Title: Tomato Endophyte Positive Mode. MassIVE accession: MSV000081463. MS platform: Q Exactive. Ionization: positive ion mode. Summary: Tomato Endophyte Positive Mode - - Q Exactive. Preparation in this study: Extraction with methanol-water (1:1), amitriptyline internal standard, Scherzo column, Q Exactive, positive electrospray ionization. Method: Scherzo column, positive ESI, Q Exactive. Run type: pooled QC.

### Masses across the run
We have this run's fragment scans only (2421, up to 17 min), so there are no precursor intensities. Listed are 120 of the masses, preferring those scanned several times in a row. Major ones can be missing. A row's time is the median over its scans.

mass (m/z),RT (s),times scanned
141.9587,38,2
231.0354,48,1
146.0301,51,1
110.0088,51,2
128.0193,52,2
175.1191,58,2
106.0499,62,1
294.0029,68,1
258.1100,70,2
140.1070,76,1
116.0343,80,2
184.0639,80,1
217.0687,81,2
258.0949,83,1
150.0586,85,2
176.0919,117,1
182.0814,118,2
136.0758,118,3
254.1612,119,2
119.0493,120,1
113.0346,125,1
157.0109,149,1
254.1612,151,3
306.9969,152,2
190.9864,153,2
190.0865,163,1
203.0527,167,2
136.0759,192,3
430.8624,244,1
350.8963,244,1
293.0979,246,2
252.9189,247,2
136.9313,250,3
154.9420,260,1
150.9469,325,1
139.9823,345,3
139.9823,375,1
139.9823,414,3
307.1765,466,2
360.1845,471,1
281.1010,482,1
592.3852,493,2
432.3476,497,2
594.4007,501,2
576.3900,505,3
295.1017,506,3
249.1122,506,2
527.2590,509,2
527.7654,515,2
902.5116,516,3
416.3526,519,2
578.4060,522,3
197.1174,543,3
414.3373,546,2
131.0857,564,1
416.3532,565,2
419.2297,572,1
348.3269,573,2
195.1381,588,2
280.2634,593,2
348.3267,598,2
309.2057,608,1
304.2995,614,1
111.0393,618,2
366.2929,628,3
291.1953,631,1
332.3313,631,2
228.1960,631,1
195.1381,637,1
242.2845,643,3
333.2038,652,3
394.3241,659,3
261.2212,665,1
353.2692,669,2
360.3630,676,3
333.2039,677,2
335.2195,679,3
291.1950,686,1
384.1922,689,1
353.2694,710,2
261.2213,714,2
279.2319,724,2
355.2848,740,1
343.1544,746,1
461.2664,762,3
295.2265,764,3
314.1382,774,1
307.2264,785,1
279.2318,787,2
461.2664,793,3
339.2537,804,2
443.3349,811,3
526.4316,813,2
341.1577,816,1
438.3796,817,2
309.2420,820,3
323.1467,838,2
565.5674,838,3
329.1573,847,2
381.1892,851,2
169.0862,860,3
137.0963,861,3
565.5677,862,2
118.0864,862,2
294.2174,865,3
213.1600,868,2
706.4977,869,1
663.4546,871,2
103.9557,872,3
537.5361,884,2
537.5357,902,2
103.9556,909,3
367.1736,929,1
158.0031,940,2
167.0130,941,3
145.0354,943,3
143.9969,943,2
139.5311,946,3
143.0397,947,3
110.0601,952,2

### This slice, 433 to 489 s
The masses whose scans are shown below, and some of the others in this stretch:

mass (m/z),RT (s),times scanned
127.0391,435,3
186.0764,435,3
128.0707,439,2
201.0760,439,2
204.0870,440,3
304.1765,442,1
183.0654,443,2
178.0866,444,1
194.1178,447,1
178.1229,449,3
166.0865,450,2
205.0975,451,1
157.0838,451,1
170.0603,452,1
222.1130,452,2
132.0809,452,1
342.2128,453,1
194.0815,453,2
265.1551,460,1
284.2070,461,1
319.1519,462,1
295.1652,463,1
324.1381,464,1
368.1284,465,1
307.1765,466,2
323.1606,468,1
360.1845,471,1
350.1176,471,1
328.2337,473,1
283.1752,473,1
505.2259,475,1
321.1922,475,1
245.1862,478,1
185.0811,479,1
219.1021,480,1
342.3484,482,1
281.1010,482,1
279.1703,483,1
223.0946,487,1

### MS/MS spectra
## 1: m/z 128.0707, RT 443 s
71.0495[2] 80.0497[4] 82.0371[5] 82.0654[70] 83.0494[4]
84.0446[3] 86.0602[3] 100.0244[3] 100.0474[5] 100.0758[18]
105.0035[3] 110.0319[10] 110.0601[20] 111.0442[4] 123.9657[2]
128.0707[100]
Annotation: The ion is C6H10NO2+.
Peak formulas, by exact mass: m/z 80.0497 C5H6N+ loss of CH4O2; m/z 82.0654 C5H8N+ loss of CH2O2; m/z 83.0494 C5H7O+ loss of CH3NO; m/z 84.0446 C4H6NO+ loss of C2H4O; m/z 86.0602 C4H8NO+ loss of C2H2O; m/z 100.0758 C5H10NO+ loss of CO; m/z 110.0601 C6H8NO+ loss of H2O; m/z 111.0442 C6H7O2+ loss of NH3; m/z 128.0707 C6H10NO2+ (precursor)

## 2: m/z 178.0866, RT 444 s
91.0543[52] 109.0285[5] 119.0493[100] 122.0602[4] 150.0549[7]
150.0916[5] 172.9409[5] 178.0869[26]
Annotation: The ion is C10H12NO2+.
Peak formulas, by exact mass: m/z 91.0543 C7H7+ loss of C3H5NO2; m/z 109.0285 C6H5O2+ loss of C4H7N; m/z 119.0493 C8H7O+ loss of C2H5NO; m/z 122.0602 C7H8NO+ loss of C3H4O; m/z 150.0549 C8H8NO2+ loss of C2H4; m/z 150.0916 C9H12NO+ loss of CO; m/z 178.0869 C10H12NO2+ (precursor)

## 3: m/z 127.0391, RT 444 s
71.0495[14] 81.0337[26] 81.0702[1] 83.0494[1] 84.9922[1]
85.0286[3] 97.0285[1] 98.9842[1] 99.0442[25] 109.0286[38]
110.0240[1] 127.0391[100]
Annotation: The ion is C6H7O3+.
Peak formulas, by exact mass: m/z 71.0495 C4H7O+ loss of C2O2; m/z 81.0337 C5H5O+ loss of CH2O2; m/z 85.0286 C4H5O2+ loss of C2H2O; m/z 99.0442 C5H7O2+ loss of CO; m/z 109.0286 C6H5O2+ loss of H2O; m/z 127.0391 C6H7O3+ (precursor)

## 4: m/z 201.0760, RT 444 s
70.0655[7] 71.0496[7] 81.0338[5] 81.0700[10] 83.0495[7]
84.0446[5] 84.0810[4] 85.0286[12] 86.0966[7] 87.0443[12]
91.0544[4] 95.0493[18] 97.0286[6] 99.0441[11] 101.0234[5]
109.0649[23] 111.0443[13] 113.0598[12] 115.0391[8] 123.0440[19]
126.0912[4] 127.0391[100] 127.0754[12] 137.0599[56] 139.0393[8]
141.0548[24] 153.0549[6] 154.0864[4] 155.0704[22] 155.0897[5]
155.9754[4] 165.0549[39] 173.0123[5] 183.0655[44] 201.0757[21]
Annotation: The ion is C9H13O5+.
Peak formulas, by exact mass: m/z 71.0496 C4H7O+; m/z 81.0338 C5H5O+; m/z 81.0700 C6H9+; m/z 83.0495 C5H7O+; m/z 85.0286 C4H5O2+; m/z 87.0443 C4H7O2+; m/z 95.0493 C6H7O+; m/z 97.0286 C5H5O2+; m/z 99.0441 C5H7O2+; m/z 101.0234 C4H5O3+; m/z 109.0649 C7H9O+ loss of C2H4O4; m/z 111.0443 C6H7O2+ loss of C3H6O3; m/z 113.0598 C6H9O2+ loss of C3H4O3; m/z 115.0391 C5H7O3+ loss of C4H6O2; m/z 123.0440 C7H7O2+ loss of C2H6O3; m/z 127.0391 C6H7O3+ loss of C3H6O2; m/z 127.0754 C7H11O2+ loss of C2H2O3; m/z 137.0599 C8H9O2+ loss of CH2O2 + H2O; m/z 139.0393 C7H7O3+ loss of C2H6O2; m/z 141.0548 C7H9O3+ loss of C2H4O2; m/z 153.0549 C8H9O3+ loss of CH4O2; m/z 155.0704 C8H11O3+ loss of CH2O2; m/z 165.0549 C9H9O3+ loss of 2 H2O; m/z 183.0655 C9H11O4+ loss of H2O; m/z 201.0757 C9H13O5+ (precursor)

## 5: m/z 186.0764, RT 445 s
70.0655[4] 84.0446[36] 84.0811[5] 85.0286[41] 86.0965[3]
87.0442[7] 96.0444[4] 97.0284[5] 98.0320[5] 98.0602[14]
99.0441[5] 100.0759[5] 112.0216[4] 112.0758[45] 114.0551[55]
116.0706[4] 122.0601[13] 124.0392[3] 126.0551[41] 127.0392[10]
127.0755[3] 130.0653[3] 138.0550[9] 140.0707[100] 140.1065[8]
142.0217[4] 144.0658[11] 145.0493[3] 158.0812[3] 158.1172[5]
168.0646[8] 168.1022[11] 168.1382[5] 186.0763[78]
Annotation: The ion is C8H12NO4+.
Peak formulas, by exact mass: m/z 70.0655 C4H8N+; m/z 84.0446 C4H6NO+; m/z 84.0811 C5H10N+; m/z 85.0286 C4H5O2+; m/z 87.0442 C4H7O2+ loss of C4H5NO2; m/z 97.0284 C5H5O2+ loss of C3H7NO2; m/z 98.0602 C5H8NO+ loss of C3H4O3; m/z 99.0441 C5H7O2+ loss of C3H5NO2; m/z 100.0759 C5H10NO+ loss of C3H2O3; m/z 112.0758 C6H10NO+ loss of C2H2O3; m/z 114.0551 C5H8NO2+ loss of C3H4O2; m/z 122.0601 C7H8NO+ loss of CH2O2 + H2O; m/z 126.0551 C6H8NO2+ loss of C2H4O2; m/z 127.0392 C6H7O3+ loss of C2H5NO; m/z 138.0550 C7H8NO2+ loss of CH4O2; m/z 140.0707 C7H10NO2+ loss of CH2O2; m/z 144.0658 C6H10NO3+ loss of C2H2O; m/z 186.0763 C8H12NO4+ (precursor)

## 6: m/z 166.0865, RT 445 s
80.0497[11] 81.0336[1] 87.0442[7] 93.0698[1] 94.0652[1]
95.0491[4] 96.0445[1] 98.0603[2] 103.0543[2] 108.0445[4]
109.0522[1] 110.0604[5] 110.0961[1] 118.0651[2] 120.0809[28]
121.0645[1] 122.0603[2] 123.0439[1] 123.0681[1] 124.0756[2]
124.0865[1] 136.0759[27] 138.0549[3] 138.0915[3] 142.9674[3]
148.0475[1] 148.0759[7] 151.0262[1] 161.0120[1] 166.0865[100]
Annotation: The ion is C9H12NO2+.
Peak formulas, by exact mass: m/z 80.0497 C5H6N+ loss of C4H6O2; m/z 81.0336 C5H5O+ loss of C4H7NO; m/z 87.0442 C4H7O2+ loss of C5H5N; m/z 94.0652 C6H8N+ loss of C3H4O2; m/z 95.0491 C6H7O+ loss of C3H5NO; m/z 98.0603 C5H8NO+ loss of C4H4O; m/z 103.0543 C8H7+ loss of CH5NO2; m/z 108.0445 C6H6NO+ loss of C3H6O; m/z 110.0604 C6H8NO+ loss of C3H4O; m/z 118.0651 C8H8N+ loss of CH4O2; m/z 120.0809 C8H10N+ loss of CH2O2; m/z 122.0603 C7H8NO+ loss of C2H4O; m/z 124.0756 C7H10NO+ loss of C2H2O; m/z 136.0759 C8H10NO+ loss of CH2O; m/z 138.0549 C7H8NO2+ loss of C2H4; m/z 138.0915 C8H12NO+ loss of CO; m/z 148.0759 C9H10NO+ loss of H2O; m/z 166.0865 C9H12NO2+ (precursor)

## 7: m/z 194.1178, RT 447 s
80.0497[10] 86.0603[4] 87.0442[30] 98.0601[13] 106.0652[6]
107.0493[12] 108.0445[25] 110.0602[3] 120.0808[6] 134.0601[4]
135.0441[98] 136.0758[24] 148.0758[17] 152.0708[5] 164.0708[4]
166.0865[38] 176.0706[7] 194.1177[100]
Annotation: Ion C11H16NO2+, likely [M+H]+ of C11H15NO2; structure open.
Possible structures (probability): isoproterenol, CC(C)NCC(O)c1ccc(O)c(O)c1 as [M+H-H2O]+: 5%; 2-phenyl-2-(propylamino)acetic acid, CCCNC(C(=O)O)c1ccccc1 as [M+H]+: 5%; 2-phenyl-2-(propan-2-ylamino)acetic acid, CC(C)NC(C(=O)O)c1ccccc1 as [M+H]+: 3%; not listed: 87%
Peak formulas, by exact mass: m/z 80.0497 C5H6N+; m/z 87.0442 C4H7O2+; m/z 98.0601 C5H8NO+ loss of C6H8O; m/z 106.0652 C7H8N+ loss of C4H8O2; m/z 107.0493 C7H7O+ loss of C4H9NO; m/z 108.0445 C6H6NO+ loss of C5H10O; m/z 120.0808 C8H10N+ loss of C3H6O2; m/z 135.0441 C8H7O2+ loss of C3H9N; m/z 136.0758 C8H10NO+ loss of C3H6O; m/z 148.0758 C9H10NO+ loss of C2H6O; m/z 152.0708 C8H10NO2+ loss of C3H6; m/z 164.0708 C9H10NO2+ loss of C2H6; m/z 166.0865 C9H12NO2+ loss of C2H4; m/z 194.1177 C11H16NO2+ (precursor)

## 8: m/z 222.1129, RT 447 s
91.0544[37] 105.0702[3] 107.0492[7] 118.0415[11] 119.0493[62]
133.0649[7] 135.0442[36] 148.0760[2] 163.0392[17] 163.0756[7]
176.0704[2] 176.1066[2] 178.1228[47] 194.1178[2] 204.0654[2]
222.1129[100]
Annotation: The ion is C12H16NO3+.
Peak formulas, by exact mass: m/z 91.0544 C7H7+; m/z 105.0702 C8H9+; m/z 107.0492 C7H7O+; m/z 118.0415 C8H6O+•; m/z 119.0493 C8H7O+; m/z 133.0649 C9H9O+ loss of C3H7NO2; m/z 135.0442 C8H7O2+ loss of C4H9NO; m/z 163.0392 C9H7O3+ loss of C3H9N; m/z 163.0756 C10H11O2+ loss of C2H5NO; m/z 178.1228 C11H16NO+ loss of CO2; m/z 222.1129 C12H16NO3+ (precursor)

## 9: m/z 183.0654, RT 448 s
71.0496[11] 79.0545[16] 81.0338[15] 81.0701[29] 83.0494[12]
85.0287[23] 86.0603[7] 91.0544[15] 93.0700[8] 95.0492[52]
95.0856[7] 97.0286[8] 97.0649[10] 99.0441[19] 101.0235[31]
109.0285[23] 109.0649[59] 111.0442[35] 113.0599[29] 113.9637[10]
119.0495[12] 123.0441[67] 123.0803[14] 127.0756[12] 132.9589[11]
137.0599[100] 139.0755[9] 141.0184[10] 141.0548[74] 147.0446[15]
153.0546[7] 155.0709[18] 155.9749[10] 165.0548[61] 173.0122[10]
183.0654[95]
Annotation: The ion is C9H11O4+.
Peak formulas, by exact mass: m/z 71.0496 C4H7O+; m/z 79.0545 C6H7+; m/z 81.0338 C5H5O+; m/z 81.0701 C6H9+; m/z 83.0494 C5H7O+; m/z 85.0287 C4H5O2+ loss of C5H6O2; m/z 91.0544 C7H7+ loss of C2H4O4; m/z 93.0700 C7H9+ loss of C2H2O4; m/z 95.0492 C6H7O+ loss of C3H4O3; m/z 95.0856 C7H11+ loss of C2O4; m/z 97.0286 C5H5O2+ loss of C4H6O2; m/z 97.0649 C6H9O+ loss of C3H2O3; m/z 99.0441 C5H7O2+ loss of C4H4O2; m/z 101.0235 C4H5O3+ loss of C5H6O; m/z 109.0285 C6H5O2+ loss of C3H6O2; m/z 109.0649 C7H9O+ loss of C2H2O3; m/z 111.0442 C6H7O2+ loss of C3H4O2; m/z 113.0599 C6H9O2+ loss of C3H2O2; m/z 119.0495 C8H7O+ loss of CH2O2 + H2O; m/z 123.0441 C7H7O2+ loss of C2H4O2; m/z 127.0756 C7H11O2+ loss of C2O2; m/z 137.0599 C8H9O2+ loss of CH2O2; m/z 139.0755 C8H11O2+ loss of CO2; m/z 141.0184 C6H5O4+ loss of C3H6; m/z 141.0548 C7H9O3+ loss of C2H2O; m/z 147.0446 C9H7O2+ loss of 2 H2O; m/z 153.0546 C8H9O3+ loss of CH2O; m/z 155.0709 C8H11O3+ loss of CO; m/z 165.0548 C9H9O3+ loss of H2O; m/z 183.0654 C9H11O4+ (precursor)

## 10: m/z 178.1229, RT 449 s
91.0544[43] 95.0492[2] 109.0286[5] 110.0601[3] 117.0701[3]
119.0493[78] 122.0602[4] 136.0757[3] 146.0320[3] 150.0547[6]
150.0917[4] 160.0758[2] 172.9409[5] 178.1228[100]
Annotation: The ion is C11H16NO+.
Peak formulas, by exact mass: m/z 91.0544 C7H7+ loss of C4H9NO; m/z 119.0493 C8H7O+ loss of C3H9N; m/z 122.0602 C7H8NO+ loss of C4H8; m/z 150.0917 C9H12NO+ loss of C2H4; m/z 178.1228 C11H16NO+ (precursor)

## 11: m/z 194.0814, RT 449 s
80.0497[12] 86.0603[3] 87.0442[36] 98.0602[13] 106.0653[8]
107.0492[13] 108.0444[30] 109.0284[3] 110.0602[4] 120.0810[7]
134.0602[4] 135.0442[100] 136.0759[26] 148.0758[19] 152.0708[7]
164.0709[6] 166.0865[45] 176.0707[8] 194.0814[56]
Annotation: The ion is C10H12NO3+.
Peak formulas, by exact mass: m/z 80.0497 C5H6N+; m/z 87.0442 C4H7O2+; m/z 98.0602 C5H8NO+ loss of C5H4O2; m/z 106.0653 C7H8N+ loss of C3H4O3; m/z 107.0492 C7H7O+ loss of C3H5NO2; m/z 108.0444 C6H6NO+ loss of C4H6O2; m/z 120.0810 C8H10N+ loss of C2H2O3; m/z 134.0602 C8H8NO+ loss of C2H4O2; m/z 135.0442 C8H7O2+ loss of C2H5NO; m/z 136.0759 C8H10NO+ loss of C2H2O2; m/z 148.0758 C9H10NO+ loss of CH2O2; m/z 152.0708 C8H10NO2+ loss of C2H2O; m/z 164.0709 C9H10NO2+ loss of CH2O; m/z 166.0865 C9H12NO2+ loss of CO; m/z 176.0707 C10H10NO2+ loss of H2O; m/z 194.0814 C10H12NO3+ (precursor)

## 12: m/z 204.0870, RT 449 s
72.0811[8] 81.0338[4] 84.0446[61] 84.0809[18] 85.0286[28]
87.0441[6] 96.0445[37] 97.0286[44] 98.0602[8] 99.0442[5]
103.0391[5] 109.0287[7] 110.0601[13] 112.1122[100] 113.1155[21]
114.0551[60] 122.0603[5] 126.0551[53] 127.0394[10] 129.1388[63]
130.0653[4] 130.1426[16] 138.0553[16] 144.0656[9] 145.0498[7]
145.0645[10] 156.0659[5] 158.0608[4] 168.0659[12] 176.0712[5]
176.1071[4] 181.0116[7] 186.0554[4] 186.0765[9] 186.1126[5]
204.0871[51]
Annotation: The ion is C8H14NO5+.
Peak formulas, by exact mass: m/z 72.0811 C4H10N+; m/z 81.0338 C5H5O+; m/z 84.0446 C4H6NO+; m/z 84.0809 C5H10N+; m/z 85.0286 C4H5O2+; m/z 87.0441 C4H7O2+; m/z 96.0445 C5H6NO+; m/z 97.0286 C5H5O2+; m/z 98.0602 C5H8NO+; m/z 99.0442 C5H7O2+; m/z 103.0391 C4H7O3+; m/z 109.0287 C6H5O2+; m/z 110.0601 C6H8NO+ loss of C2H6O4; m/z 114.0551 C5H8NO2+ loss of C3H6O3; m/z 122.0603 C7H8NO+; m/z 126.0551 C6H8NO2+ loss of C2H6O3; m/z 127.0394 C6H7O3+ loss of C2H7NO2; m/z 138.0553 C7H8NO2+; m/z 144.0656 C6H10NO3+ loss of C2H4O2; m/z 145.0498 C6H9O4+ loss of C2H5NO; m/z 156.0659 C7H10NO3+ loss of CH4O2; m/z 168.0659 C8H10NO3+ loss of 2 H2O; m/z 186.0765 C8H12NO4+ loss of H2O; m/z 204.0871 C8H14NO5+ (precursor)

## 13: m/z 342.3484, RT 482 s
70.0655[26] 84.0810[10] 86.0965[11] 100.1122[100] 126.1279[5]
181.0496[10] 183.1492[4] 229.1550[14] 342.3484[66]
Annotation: Fragments with one fitting formula: 100.1122 C6H14N+, 86.0965 C5H12N+, 84.0810 C5H10N+, 70.0655 C4H8N+. Often a marker: 70.0655 (proline immonium); isomers are possible. Ranked ion formulas (unconfirmed): C20H44N3O+, score 0.33. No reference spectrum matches.

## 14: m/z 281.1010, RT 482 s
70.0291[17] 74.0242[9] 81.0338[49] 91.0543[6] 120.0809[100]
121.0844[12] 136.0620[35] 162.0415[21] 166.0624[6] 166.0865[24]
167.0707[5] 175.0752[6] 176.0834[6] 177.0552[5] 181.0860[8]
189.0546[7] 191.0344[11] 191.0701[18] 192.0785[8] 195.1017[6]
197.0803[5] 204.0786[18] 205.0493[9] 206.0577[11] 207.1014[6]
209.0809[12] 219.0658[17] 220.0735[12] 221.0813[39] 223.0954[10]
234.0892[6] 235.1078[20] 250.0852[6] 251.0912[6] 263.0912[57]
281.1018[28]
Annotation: Tentative composition C10H13N6O4+. This scan alone may not settle the call.
Possible structures for C10H12N6O4 [M+H]+ (probability): 3-hydroxy-2-(7H-purin-6-ylcarbamoylamino)butanoic acid, CC(O)C(NC(=O)Nc1ncnc2nc[nH]c12)C(=O)O: 26%; not listed: 74%
Peak formulas, by exact mass: m/z 70.0291 C3H4NO+; m/z 74.0242 C2H4NO2+; m/z 81.0338 C5H5O+; m/z 136.0620 C5H6N5+; m/z 162.0415 C6H4N5O+; m/z 191.0701 C9H9N3O2+•; m/z 281.1018 C10H13N6O4+ (precursor)

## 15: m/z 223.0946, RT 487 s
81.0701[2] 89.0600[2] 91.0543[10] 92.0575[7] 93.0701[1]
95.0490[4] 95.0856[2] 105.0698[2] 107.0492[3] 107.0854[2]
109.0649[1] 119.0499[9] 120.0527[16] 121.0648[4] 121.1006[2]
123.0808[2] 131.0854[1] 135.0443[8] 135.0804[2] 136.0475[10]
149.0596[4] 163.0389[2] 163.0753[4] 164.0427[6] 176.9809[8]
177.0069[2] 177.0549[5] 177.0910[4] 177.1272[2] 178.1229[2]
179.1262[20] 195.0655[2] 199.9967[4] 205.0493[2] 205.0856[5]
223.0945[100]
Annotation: Tentative composition C10H16NaO4+. Another ion of the same compound would help confirm this.

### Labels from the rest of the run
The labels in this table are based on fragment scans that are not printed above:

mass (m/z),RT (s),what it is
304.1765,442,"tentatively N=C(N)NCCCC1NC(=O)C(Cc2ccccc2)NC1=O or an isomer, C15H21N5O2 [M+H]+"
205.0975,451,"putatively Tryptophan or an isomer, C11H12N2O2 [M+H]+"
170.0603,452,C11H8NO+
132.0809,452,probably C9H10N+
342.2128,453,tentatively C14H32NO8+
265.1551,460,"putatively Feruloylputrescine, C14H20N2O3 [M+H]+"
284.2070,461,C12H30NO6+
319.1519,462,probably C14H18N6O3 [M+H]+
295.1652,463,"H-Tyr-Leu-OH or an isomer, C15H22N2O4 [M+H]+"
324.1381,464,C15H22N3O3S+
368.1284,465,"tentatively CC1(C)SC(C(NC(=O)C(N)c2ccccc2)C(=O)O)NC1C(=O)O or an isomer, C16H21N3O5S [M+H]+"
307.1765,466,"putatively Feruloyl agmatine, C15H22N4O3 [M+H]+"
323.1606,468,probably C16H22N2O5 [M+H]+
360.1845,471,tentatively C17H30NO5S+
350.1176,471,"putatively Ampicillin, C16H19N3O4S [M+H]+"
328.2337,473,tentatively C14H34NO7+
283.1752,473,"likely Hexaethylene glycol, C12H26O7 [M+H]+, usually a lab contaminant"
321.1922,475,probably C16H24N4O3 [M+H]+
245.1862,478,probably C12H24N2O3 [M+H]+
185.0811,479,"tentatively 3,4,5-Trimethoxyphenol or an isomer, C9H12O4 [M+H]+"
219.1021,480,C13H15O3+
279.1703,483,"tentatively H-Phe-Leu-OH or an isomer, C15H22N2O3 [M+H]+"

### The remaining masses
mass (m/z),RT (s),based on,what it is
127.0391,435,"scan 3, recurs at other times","C6H7O3+ (perhaps background, or a peak's tail)"
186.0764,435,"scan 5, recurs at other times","C8H12NO4+ (perhaps background, or a peak's tail)"
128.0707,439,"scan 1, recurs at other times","C6H10NO2+ (perhaps background, or a peak's tail)"
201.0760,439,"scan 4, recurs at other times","C9H13O5+ (perhaps background, or a peak's tail)"
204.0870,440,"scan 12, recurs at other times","C8H14NO5+ (perhaps background, or a peak's tail)"
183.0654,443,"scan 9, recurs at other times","C9H11O4+ (perhaps background, or a peak's tail)"
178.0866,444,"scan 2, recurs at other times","C10H12NO2+ (perhaps background, or a peak's tail)"
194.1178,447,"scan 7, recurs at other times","probably C11H15NO2 [M+H]+ (perhaps background, or a peak's tail)"
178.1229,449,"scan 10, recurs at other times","C11H16NO+ (perhaps background, or a peak's tail)"
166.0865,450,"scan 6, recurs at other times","C9H12NO2+ (perhaps background, or a peak's tail)"
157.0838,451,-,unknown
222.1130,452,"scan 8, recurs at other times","C12H16NO3+ (perhaps background, or a peak's tail)"
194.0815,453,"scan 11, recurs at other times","C10H12NO3+ (perhaps background, or a peak's tail)"
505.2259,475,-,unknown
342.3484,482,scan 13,unknown
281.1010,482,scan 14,tentatively C10H13N6O4+
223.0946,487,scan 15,tentatively C10H16NaO4+